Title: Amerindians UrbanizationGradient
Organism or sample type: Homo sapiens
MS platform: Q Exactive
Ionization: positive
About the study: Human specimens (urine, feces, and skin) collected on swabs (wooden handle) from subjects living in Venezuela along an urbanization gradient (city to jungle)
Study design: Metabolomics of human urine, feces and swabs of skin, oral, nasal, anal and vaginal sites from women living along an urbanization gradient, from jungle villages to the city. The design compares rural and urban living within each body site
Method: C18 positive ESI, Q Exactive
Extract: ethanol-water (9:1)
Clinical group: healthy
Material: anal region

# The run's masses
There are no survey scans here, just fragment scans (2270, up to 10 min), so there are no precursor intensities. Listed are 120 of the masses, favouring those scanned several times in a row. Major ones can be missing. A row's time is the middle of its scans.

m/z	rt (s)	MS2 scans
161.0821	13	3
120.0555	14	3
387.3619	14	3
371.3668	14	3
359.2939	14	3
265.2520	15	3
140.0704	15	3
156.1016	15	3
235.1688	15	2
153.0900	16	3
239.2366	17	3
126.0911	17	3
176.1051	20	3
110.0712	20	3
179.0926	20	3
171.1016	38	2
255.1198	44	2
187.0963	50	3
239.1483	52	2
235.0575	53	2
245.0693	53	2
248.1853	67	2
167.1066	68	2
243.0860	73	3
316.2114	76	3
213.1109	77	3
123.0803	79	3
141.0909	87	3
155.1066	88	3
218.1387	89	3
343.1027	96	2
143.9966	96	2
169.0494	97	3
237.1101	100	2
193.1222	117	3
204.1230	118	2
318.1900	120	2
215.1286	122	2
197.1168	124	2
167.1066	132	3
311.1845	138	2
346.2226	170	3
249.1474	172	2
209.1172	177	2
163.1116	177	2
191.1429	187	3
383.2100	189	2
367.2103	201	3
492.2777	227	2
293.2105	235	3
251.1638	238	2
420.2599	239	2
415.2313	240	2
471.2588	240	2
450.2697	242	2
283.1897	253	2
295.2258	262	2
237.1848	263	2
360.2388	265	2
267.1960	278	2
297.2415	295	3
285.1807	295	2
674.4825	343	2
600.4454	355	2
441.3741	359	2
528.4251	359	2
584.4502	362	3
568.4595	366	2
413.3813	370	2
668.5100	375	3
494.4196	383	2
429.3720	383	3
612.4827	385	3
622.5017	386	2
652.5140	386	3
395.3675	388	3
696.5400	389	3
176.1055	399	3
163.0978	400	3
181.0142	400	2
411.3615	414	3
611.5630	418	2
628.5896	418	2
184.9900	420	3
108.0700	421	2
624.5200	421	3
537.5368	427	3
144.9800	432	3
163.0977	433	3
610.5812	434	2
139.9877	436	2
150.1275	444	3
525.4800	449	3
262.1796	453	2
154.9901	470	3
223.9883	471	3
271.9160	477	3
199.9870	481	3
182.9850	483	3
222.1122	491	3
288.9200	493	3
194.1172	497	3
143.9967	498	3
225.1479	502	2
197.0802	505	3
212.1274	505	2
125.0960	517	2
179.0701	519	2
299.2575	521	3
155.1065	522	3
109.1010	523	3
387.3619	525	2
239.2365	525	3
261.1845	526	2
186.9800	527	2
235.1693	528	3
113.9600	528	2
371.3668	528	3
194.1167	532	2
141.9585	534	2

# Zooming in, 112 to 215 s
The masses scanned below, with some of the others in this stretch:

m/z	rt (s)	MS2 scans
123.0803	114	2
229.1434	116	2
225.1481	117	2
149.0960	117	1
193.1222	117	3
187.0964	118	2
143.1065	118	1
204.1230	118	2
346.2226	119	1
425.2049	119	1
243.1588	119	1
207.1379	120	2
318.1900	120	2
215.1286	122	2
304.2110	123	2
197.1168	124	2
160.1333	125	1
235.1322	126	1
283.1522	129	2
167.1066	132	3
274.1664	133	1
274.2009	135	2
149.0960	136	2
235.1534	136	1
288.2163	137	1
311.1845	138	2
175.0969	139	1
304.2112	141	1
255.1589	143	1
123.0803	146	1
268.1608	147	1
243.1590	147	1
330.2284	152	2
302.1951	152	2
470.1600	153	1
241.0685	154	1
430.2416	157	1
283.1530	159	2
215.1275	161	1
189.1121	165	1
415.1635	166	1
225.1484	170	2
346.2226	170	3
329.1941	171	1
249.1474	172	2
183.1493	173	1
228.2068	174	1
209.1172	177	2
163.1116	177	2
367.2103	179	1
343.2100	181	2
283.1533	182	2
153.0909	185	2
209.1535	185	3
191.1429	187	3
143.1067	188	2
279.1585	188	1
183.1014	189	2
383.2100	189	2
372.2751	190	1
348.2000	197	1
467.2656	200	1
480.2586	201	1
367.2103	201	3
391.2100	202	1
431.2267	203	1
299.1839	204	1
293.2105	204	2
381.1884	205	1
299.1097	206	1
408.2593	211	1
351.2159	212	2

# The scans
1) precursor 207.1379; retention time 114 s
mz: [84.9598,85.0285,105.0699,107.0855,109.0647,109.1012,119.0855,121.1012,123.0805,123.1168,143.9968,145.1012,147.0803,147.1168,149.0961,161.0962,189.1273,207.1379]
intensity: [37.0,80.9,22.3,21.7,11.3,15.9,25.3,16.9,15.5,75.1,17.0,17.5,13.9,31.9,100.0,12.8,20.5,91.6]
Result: Likely formula C13H18O2 ([M+H]+, ion C13H19O2+). Estimated probability 0.87.
Peak assignments: 207.1379 C13H19O2+ (precursor) | 189.1273 C13H17O+ | 161.0962 C11H13O+ | 149.0961 C10H13O+ | 147.1168 C11H15+ | 147.0803 C10H11O+ | 145.1012 C11H13+ | 123.1168 C9H15+ | 119.0855 C9H11+ | 109.1012 C8H13+ | 109.0647 C7H9O+ | 107.0855 C8H11+ | 105.0699 C8H9+ | 85.0285 C4H5O2+

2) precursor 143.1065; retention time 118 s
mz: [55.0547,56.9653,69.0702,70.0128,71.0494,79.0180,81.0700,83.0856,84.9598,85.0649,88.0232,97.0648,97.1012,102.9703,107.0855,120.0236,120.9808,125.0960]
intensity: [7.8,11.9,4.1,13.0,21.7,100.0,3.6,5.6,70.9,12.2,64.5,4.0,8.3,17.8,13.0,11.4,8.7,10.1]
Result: Likely formula C8H14O2 ([M+H]+, ion C8H15O2+). Much of the strong signal is not assigned to this ion.

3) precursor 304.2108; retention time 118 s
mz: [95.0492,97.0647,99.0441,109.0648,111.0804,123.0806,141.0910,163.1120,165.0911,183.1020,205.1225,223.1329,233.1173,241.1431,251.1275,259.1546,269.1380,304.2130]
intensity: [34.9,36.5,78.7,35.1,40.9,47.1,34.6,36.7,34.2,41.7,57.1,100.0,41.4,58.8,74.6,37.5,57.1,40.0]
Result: Tentative composition C15H30NO5+. This scan alone may not settle the call. Estimated probability 0.86.
Peak assignments: 304.2130 C15H30NO5+ (precursor) | 259.1546 C13H23O5+ | 241.1431 C13H21O4+ | 223.1329 C13H19O3+ | 205.1225 C13H17O2+ | 165.0911 C10H13O2+ | 163.1120 C11H15O+ | 141.0910 C8H13O2+ | 111.0804 C7H11O+ | 109.0648 C7H9O+ | 99.0441 C5H7O2+ | 97.0647 C6H9O+ | 95.0492 C6H7O+

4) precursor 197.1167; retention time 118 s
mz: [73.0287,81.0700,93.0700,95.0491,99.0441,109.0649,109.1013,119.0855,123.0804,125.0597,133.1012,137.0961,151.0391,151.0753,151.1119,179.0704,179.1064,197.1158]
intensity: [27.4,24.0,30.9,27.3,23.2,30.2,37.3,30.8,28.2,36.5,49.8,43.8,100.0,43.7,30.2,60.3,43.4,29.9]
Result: Ion formula C11H17O3+; adduct and structure open. Estimated probability 1.00.
Peak assignments: 197.1158 C11H17O3+ (precursor) | 179.1064 C11H15O2+ | 151.1119 C10H15O+ | 151.0753 C9H11O2+ | 137.0961 C9H13O+ | 125.0597 C7H9O2+ | 119.0855 C9H11+ | 109.1013 C8H13+ | 109.0649 C7H9O+ | 99.0441 C5H7O2+ | 95.0491 C6H7O+ | 93.0700 C7H9+ | 81.0700 C6H9+ | 73.0287 C3H5O2+

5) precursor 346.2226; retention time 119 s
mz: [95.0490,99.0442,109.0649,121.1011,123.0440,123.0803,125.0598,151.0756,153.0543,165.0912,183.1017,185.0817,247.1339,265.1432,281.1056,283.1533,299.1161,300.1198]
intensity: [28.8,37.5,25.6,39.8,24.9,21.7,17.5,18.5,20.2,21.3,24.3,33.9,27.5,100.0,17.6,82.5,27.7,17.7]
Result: Tentative composition C17H32NO6+. Estimated probability 0.59.
Peak assignments: 283.1533 C15H23O5+ | 265.1432 C15H21O4+ | 247.1339 C15H19O3+ | 185.0817 C9H13O4+ | 183.1017 C10H15O3+ | 165.0912 C10H13O2+ | 153.0543 C8H9O3+ | 151.0756 C9H11O2+ | 125.0598 C7H9O2+ | 123.0440 C7H7O2+ | 109.0649 C7H9O+ | 99.0442 C5H7O2+ | 95.0490 C6H7O+

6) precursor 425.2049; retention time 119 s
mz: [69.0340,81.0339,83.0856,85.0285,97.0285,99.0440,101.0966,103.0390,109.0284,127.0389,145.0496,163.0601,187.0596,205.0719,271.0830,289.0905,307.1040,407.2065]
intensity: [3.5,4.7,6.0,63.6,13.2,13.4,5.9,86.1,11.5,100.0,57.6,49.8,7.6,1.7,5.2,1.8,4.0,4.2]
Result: By mass alone: 103.0390 C4H7O3+, 101.0966 C6H13O+, 97.0285 C5H5O2+, 85.0285 C4H5O2+, 83.0856 C6H11+.

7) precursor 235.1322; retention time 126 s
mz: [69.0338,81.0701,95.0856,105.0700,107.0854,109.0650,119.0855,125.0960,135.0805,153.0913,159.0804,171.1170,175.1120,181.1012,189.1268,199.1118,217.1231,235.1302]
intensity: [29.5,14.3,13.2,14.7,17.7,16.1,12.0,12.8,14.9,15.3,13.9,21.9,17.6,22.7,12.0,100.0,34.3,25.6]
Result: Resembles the [M+H]+ spectrum of Rupestonic acid (C=C(C(=O)O)C1CCC(C)C2CC(=O)C(C)=C2C1, m/z 249.1485); the precursor differs by -CH2. Likely C14H18O3, observed as [M+H]+. Treat the relationship as a lead only.
Peak assignments: 235.1302 C14H19O3+ (precursor) | 217.1231 C14H17O2+ | 199.1118 C14H15O+ | 189.1268 C13H17O+ | 181.1012 C14H13+ | 175.1120 C12H15O+ | 171.1170 C13H15+ | 159.0804 C11H11O+ | 153.0913 C9H13O2+ | 119.0855 C9H11+ | 109.0650 C7H9O+ | 107.0854 C8H11+ | 105.0700 C8H9+ | 95.0856 C7H11+ | 81.0701 C6H9+ | 69.0338 C4H5O+

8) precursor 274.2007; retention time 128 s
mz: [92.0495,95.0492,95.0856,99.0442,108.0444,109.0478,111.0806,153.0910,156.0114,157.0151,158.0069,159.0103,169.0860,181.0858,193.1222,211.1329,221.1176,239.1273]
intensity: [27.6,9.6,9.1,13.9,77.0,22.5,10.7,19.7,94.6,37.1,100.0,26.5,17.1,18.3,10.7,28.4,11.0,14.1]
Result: Tentative composition C14H28NO4+. This scan alone may not settle the call. Much of the strong signal is not assigned to this ion.

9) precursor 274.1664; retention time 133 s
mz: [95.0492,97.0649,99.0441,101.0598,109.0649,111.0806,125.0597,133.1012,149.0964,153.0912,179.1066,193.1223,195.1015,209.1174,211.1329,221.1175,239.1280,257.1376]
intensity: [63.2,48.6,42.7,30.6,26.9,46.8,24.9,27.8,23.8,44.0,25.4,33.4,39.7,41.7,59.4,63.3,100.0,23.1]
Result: Likely formula C13H20O5 ([M+NH4]+, ion C13H24NO5+). Estimated probability 0.99.
Peak assignments: 257.1376 C13H21O5+ | 239.1280 C13H19O4+ | 221.1175 C13H17O3+ | 211.1329 C12H19O3+ | 209.1174 C12H17O3+ | 195.1015 C11H15O3+ | 193.1223 C12H17O2+ | 179.1066 C11H15O2+ | 153.0912 C9H13O2+ | 149.0964 C10H13O+ | 125.0597 C7H9O2+ | 111.0806 C7H11O+ | 109.0649 C7H9O+ | 101.0598 C5H9O2+ | 99.0441 C5H7O2+ | 97.0649 C6H9O+ | 95.0492 C6H7O+

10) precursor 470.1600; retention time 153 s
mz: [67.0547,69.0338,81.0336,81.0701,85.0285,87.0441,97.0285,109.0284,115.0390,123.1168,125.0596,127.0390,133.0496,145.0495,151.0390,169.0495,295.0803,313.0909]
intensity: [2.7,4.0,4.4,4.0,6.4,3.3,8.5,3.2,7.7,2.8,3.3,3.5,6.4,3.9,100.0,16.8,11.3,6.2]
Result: By mass alone: 115.0390 C5H7O3+, 97.0285 C5H5O2+, 85.0285 C4H5O2+.

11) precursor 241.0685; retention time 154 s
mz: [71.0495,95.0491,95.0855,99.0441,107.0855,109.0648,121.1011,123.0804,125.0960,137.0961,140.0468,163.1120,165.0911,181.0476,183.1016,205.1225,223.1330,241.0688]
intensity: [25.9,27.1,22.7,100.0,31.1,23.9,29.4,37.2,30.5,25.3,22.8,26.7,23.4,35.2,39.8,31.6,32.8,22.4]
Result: Likely formula C9H14O6 ([M+Na]+, ion C9H14NaO6+). Estimated probability 0.98.
Peak assignments: 241.0688 C9H14NaO6+ (precursor) | 181.0476 C7H10NaO4+ | 140.0468 C7H8O3+• | 109.0648 C7H9O+ | 99.0441 C5H7O2+ | 95.0855 C7H11+ | 95.0491 C6H7O+ | 71.0495 C4H7O+

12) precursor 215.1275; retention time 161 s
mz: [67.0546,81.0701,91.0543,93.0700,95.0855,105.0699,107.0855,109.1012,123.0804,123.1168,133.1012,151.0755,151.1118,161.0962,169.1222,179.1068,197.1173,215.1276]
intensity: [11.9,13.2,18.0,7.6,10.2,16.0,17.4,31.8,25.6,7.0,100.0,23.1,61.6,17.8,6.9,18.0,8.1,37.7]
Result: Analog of Dodecanedioic acid (O=C(O)CCCCCCCCCCC(=O)O); mass difference -16.0313, -CH4. That gives C11H18O4 ([M+H]+). The scaffold is a hypothesis.
Peak assignments: 215.1276 C11H19O4+ (precursor) | 197.1173 C11H17O3+ | 179.1068 C11H15O2+ | 169.1222 C10H17O2+ | 161.0962 C11H13O+ | 151.1118 C10H15O+ | 123.1168 C9H15+ | 109.1012 C8H13+ | 107.0855 C8H11+ | 105.0699 C8H9+ | 95.0855 C7H11+ | 93.0700 C7H9+ | 91.0543 C7H7+ | 81.0701 C6H9+ | 67.0546 C5H7+

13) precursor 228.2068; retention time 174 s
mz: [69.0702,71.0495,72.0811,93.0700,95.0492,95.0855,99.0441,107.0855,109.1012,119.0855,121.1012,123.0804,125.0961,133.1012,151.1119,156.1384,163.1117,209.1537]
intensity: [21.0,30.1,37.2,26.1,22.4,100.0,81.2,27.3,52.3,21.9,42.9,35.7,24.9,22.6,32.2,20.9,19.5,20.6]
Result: Tentative composition C12H26N3O+. This scan alone may not settle the call. Estimated probability 0.90.
Peak assignments: 156.1384 C9H18NO+ | 119.0855 C9H11+ | 109.1012 C8H13+ | 107.0855 C8H11+ | 95.0855 C7H11+ | 95.0492 C6H7O+ | 93.0700 C7H9+ | 72.0811 C4H10N+ | 71.0495 C4H7O+ | 69.0702 C5H9+

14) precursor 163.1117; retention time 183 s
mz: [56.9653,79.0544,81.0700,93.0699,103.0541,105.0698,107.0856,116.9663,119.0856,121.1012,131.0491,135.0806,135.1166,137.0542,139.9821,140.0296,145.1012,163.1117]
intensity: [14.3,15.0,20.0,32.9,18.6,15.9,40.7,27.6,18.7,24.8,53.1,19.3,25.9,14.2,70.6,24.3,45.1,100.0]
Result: Ion formula C11H15O+; adduct and structure open. Estimated probability 1.00.
Peak assignments: 163.1117 C11H15O+ (precursor) | 145.1012 C11H13+ | 135.1166 C10H15+ | 119.0856 C9H11+ | 107.0856 C8H11+ | 105.0698 C8H9+ | 103.0541 C8H7+ | 93.0699 C7H9+ | 81.0700 C6H9+ | 79.0544 C6H7+

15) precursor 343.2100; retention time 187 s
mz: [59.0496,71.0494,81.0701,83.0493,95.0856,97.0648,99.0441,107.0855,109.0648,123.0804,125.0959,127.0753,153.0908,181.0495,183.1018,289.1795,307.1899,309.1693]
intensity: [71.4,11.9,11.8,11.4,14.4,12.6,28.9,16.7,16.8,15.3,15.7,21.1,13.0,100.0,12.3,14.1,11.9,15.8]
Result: Likely formula C18H30O6 ([M+H]+, ion C18H31O6+). Estimated probability 0.81.
Peak assignments: 309.1693 C17H25O5+ | 307.1899 C18H27O4+ | 289.1795 C18H25O3+ | 183.1018 C10H15O3+ | 181.0495 C9H9O4+ | 153.0908 C9H13O2+ | 127.0753 C7H11O2+ | 109.0648 C7H9O+ | 107.0855 C8H11+ | 99.0441 C5H7O2+ | 97.0648 C6H9O+ | 95.0856 C7H11+ | 83.0493 C5H7O+ | 81.0701 C6H9+ | 71.0494 C4H7O+ | 59.0496 C3H7O+

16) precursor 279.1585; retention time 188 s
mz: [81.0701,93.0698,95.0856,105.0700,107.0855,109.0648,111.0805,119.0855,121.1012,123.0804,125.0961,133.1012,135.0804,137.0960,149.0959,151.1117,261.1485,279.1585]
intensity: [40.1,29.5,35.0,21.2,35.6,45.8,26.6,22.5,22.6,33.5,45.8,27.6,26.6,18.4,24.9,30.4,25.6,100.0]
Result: Ion formula C16H23O4+; adduct and structure open. This scan alone may not settle the call. Estimated probability 0.98.
Peak assignments: 279.1585 C16H23O4+ (precursor) | 261.1485 C16H21O3+ | 151.1117 C10H15O+ | 149.0959 C10H13O+ | 137.0960 C9H13O+ | 119.0855 C9H11+ | 111.0805 C7H11O+ | 109.0648 C7H9O+ | 107.0855 C8H11+ | 105.0700 C8H9+ | 95.0856 C7H11+ | 93.0698 C7H9+ | 81.0701 C6H9+

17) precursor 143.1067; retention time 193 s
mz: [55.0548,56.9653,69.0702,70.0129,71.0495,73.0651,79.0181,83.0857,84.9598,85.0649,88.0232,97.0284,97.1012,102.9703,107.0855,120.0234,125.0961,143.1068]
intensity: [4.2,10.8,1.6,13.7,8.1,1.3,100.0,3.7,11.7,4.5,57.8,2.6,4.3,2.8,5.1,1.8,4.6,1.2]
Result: Likely formula C8H14O2 ([M+H]+, ion C8H15O2+). Much of the strong signal is not assigned to this ion.

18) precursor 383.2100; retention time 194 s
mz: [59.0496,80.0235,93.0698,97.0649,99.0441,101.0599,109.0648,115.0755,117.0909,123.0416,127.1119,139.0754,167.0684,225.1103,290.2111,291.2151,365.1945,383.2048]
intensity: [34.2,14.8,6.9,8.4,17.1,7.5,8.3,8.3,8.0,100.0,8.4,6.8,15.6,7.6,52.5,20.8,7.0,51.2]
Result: Tentative composition C16H32NO9+. What was isolated is the M+1 isotope of that ion.

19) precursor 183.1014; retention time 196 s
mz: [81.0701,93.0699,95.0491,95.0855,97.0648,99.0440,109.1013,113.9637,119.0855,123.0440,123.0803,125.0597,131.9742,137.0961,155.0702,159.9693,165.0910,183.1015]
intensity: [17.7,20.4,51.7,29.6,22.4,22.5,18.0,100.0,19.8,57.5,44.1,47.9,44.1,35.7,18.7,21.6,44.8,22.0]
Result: Likely formula C10H14O3 ([M+H]+, ion C10H15O3+). Estimated probability 0.79.
Peak assignments: 183.1015 C10H15O3+ (precursor) | 165.0910 C10H13O2+ | 155.0702 C8H11O3+ | 137.0961 C9H13O+ | 125.0597 C7H9O2+ | 123.0440 C7H7O2+ | 119.0855 C9H11+ | 109.1013 C8H13+ | 99.0440 C5H7O2+ | 97.0648 C6H9O+ | 95.0855 C7H11+ | 95.0491 C6H7O+ | 93.0699 C7H9+ | 81.0701 C6H9+

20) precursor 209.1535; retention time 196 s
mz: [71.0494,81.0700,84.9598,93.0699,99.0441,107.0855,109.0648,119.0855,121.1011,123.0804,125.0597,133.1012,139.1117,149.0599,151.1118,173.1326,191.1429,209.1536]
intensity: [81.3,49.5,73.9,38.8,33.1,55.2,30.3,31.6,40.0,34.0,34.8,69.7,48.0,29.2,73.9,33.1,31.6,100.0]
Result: Likely formula C13H20O2 ([M+H]+, ion C13H21O2+). Estimated probability 0.77.
Peak assignments: 209.1536 C13H21O2+ (precursor) | 191.1429 C13H19O+ | 173.1326 C13H17+ | 151.1118 C10H15O+ | 139.1117 C9H15O+ | 125.0597 C7H9O2+ | 119.0855 C9H11+ | 109.0648 C7H9O+ | 107.0855 C8H11+ | 99.0441 C5H7O2+ | 93.0699 C7H9+ | 81.0700 C6H9+ | 71.0494 C4H7O+
Ranked candidates for C13H20O2 [M+H]+: CC(=O)C=CC12OC1(C)CCCC2(C)C: 10% | CC(=O)C=CC1C(C)=CC(O)CC1(C)C: 6% | none of these: 84%

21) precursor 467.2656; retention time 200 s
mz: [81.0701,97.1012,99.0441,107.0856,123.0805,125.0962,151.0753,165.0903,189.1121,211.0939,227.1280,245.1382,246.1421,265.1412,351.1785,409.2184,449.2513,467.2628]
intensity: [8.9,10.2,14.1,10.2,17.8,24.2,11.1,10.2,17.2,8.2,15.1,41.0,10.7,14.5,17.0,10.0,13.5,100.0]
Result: By mass alone: 107.0856 C8H11+, 97.1012 C7H13+, 81.0701 C6H9+.

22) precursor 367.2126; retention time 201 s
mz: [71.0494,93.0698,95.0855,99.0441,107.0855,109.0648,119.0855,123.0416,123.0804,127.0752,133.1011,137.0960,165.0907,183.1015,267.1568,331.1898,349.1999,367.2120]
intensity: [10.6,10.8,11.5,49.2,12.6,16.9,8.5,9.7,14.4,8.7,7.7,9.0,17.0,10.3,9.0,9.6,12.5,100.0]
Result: Likely formula C20H30O6 ([M+H]+, ion C20H31O6+). Estimated probability 0.82.
Peak assignments: 367.2120 C20H31O6+ (precursor) | 349.1999 C20H29O5+ | 331.1898 C20H27O4+ | 183.1015 C10H15O3+ | 165.0907 C10H13O2+ | 137.0960 C9H13O+ | 127.0752 C7H11O2+ | 119.0855 C9H11+ | 109.0648 C7H9O+ | 107.0855 C8H11+ | 99.0441 C5H7O2+ | 95.0855 C7H11+ | 93.0698 C7H9+ | 71.0494 C4H7O+

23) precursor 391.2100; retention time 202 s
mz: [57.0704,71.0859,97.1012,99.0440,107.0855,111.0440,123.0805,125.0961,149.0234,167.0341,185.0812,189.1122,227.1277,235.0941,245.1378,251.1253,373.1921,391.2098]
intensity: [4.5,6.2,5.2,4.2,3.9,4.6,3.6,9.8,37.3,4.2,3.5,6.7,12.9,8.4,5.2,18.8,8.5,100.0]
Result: Likely formula C20H32O6 ([M+Na]+, ion C20H32NaO6+). Estimated probability 0.74.
Peak assignments: 391.2098 C20H32NaO6+ (precursor) | 251.1253 C12H20NaO4+ | 245.1378 C12H21O5+ | 235.0941 C11H16NaO4+ | 227.1277 C12H19O4+ | 189.1122 C9H17O4+ | 185.0812 C9H13O4+ | 167.0341 C8H7O4+ | 149.0234 C8H5O3+ | 111.0440 C6H7O2+ | 107.0855 C8H11+ | 99.0440 C5H7O2+ | 97.1012 C7H13+ | 71.0859 C5H11+ | 57.0704 C4H9+

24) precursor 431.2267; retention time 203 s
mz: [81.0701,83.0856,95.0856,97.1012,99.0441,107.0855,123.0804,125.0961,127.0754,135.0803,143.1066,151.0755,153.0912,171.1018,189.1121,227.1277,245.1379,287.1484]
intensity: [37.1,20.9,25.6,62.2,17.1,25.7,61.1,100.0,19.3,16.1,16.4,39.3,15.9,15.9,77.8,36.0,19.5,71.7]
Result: Ion formula C21H35O9+; adduct and structure open. Estimated probability 0.97.
Peak assignments: 287.1484 C14H23O6+ | 245.1379 C12H21O5+ | 227.1277 C12H19O4+ | 189.1121 C9H17O4+ | 171.1018 C9H15O3+ | 153.0912 C9H13O2+ | 151.0755 C9H11O2+ | 143.1066 C8H15O2+ | 127.0754 C7H11O2+ | 107.0855 C8H11+ | 99.0441 C5H7O2+ | 97.1012 C7H13+ | 95.0856 C7H11+ | 83.0856 C6H11+ | 81.0701 C6H9+

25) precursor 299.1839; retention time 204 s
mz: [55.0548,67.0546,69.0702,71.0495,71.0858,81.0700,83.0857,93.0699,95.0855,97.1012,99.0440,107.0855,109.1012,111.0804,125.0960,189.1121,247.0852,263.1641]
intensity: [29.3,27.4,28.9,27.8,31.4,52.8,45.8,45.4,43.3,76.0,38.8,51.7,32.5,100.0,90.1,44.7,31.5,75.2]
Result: Ion formula C16H27O5+; adduct and structure open. Another ion of the same compound would help confirm this. Estimated probability 0.96.
Peak assignments: 263.1641 C16H23O3+ | 189.1121 C9H17O4+ | 111.0804 C7H11O+ | 109.1012 C8H13+ | 107.0855 C8H11+ | 99.0440 C5H7O2+ | 97.1012 C7H13+ | 95.0855 C7H11+ | 93.0699 C7H9+ | 83.0857 C6H11+ | 81.0700 C6H9+ | 71.0858 C5H11+ | 71.0495 C4H7O+ | 69.0702 C5H9+ | 67.0546 C5H7+ | 55.0548 C4H7+

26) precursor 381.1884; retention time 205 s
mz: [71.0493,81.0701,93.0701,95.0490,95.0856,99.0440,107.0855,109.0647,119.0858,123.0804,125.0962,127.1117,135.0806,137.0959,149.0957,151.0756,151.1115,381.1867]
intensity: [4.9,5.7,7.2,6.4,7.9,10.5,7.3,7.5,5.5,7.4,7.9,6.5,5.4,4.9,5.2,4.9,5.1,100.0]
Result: Ion formula C18H30NaO7+; adduct and structure open. Another ion of the same compound would help confirm this. Estimated probability 0.93.
Peak assignments: 381.1867 C18H30NaO7+ (precursor) | 151.1115 C10H15O+ | 151.0756 C9H11O2+ | 149.0957 C10H13O+ | 137.0959 C9H13O+ | 127.1117 C8H15O+ | 119.0858 C9H11+ | 109.0647 C7H9O+ | 107.0855 C8H11+ | 99.0440 C5H7O2+ | 95.0856 C7H11+ | 95.0490 C6H7O+ | 93.0701 C7H9+ | 81.0701 C6H9+ | 71.0493 C4H7O+

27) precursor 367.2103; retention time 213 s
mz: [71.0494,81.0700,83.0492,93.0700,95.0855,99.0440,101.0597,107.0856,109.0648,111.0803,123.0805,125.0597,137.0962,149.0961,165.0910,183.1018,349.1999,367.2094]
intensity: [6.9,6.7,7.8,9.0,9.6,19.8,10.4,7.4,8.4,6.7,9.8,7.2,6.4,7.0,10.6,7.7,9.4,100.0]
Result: Ion formula C20H31O6+; adduct and structure open. This scan alone may not settle the call. Estimated probability 0.96.
Peak assignments: 367.2094 C20H31O6+ (precursor) | 349.1999 C20H29O5+ | 183.1018 C10H15O3+ | 165.0910 C10H13O2+ | 149.0961 C10H13O+ | 137.0962 C9H13O+ | 125.0597 C7H9O2+ | 111.0803 C7H11O+ | 109.0648 C7H9O+ | 107.0856 C8H11+ | 101.0597 C5H9O2+ | 99.0440 C5H7O2+ | 95.0855 C7H11+ | 93.0700 C7H9+ | 83.0492 C5H7O+ | 81.0700 C6H9+ | 71.0494 C4H7O+

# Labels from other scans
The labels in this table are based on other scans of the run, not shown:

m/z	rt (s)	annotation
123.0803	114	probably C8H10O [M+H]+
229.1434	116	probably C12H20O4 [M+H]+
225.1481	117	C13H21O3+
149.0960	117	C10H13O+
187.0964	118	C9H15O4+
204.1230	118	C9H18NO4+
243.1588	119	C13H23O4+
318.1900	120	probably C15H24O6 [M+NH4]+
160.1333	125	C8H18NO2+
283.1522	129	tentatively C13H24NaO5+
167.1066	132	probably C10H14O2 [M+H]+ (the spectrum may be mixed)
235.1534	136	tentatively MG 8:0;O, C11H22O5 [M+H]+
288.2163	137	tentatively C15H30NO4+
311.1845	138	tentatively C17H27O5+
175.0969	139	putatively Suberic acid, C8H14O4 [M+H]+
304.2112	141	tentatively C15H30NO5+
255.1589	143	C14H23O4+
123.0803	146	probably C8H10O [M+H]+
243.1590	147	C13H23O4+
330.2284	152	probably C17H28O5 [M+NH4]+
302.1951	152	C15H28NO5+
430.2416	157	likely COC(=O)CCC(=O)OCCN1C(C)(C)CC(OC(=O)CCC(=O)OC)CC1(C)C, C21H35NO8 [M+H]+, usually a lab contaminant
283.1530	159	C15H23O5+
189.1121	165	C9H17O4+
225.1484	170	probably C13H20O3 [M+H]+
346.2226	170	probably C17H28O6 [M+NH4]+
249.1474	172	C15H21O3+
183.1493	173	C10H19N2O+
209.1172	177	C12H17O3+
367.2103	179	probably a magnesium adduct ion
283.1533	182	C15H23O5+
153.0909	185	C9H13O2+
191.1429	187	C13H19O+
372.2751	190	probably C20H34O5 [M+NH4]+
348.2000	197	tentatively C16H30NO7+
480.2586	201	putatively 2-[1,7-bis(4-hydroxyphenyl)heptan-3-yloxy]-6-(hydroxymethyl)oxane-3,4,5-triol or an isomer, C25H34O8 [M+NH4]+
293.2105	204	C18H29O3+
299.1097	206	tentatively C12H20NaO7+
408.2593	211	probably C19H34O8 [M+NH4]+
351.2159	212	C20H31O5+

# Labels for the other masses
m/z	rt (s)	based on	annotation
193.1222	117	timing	probably [M+H-2H2O]+ of the molecule that gives 229.1434 (C12H20O4)
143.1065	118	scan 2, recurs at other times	probably C8H14O2 [M+H]+ (the spectrum may be mixed) (perhaps background, or a peak's tail)
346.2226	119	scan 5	tentatively C17H32NO6+
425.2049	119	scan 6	unassigned
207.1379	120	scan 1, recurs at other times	probably C13H18O2 [M+H]+ (perhaps background, or a peak's tail)
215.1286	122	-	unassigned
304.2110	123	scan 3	tentatively C15H30NO5+
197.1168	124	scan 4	C11H17O3+
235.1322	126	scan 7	probably C14H18O3 [M+H]+
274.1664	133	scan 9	probably C13H20O5 [M+NH4]+
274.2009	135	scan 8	tentatively C14H28NO4+ (the spectrum may be mixed)
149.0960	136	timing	probably [M+H-H2O]+ of the molecule that gives 167.1066 (C10H14O2)
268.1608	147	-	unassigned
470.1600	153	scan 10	unassigned
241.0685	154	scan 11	probably C9H14O6 [M+Na]+
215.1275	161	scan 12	probably C11H18O4 [M+H]+
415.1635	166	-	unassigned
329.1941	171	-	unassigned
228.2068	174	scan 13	tentatively C12H26N3O+
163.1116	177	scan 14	C11H15O+
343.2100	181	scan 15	probably C18H30O6 [M+H]+
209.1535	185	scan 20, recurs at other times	probably C13H20O2 [M+H]+ (perhaps background, or a peak's tail)
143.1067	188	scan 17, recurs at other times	probably C8H14O2 [M+H]+ (the spectrum may be mixed) (perhaps background, or a peak's tail)
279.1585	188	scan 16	probably C16H23O4+
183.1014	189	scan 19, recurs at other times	probably C10H14O3 [M+H]+ (perhaps background, or a peak's tail)
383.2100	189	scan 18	perhaps an isotope peak of C16H32NO9+
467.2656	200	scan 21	unassigned
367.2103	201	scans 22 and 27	probably C20H30O6 [M+H]+
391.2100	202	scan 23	probably C20H32O6 [M+Na]+
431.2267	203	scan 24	C21H35O9+
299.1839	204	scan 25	probably C16H27O5+
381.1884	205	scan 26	probably C18H30NaO7+

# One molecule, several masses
- At 116 s, 2 masses probably come from one molecule, C12H20O4: 229.1434 [M+H]+ and 193.1222 [M+H-2H2O]+.
- At 132 s, 2 masses probably come from one molecule, C10H14O2: 167.1066 [M+H]+ and 149.0960 [M+H-H2O]+.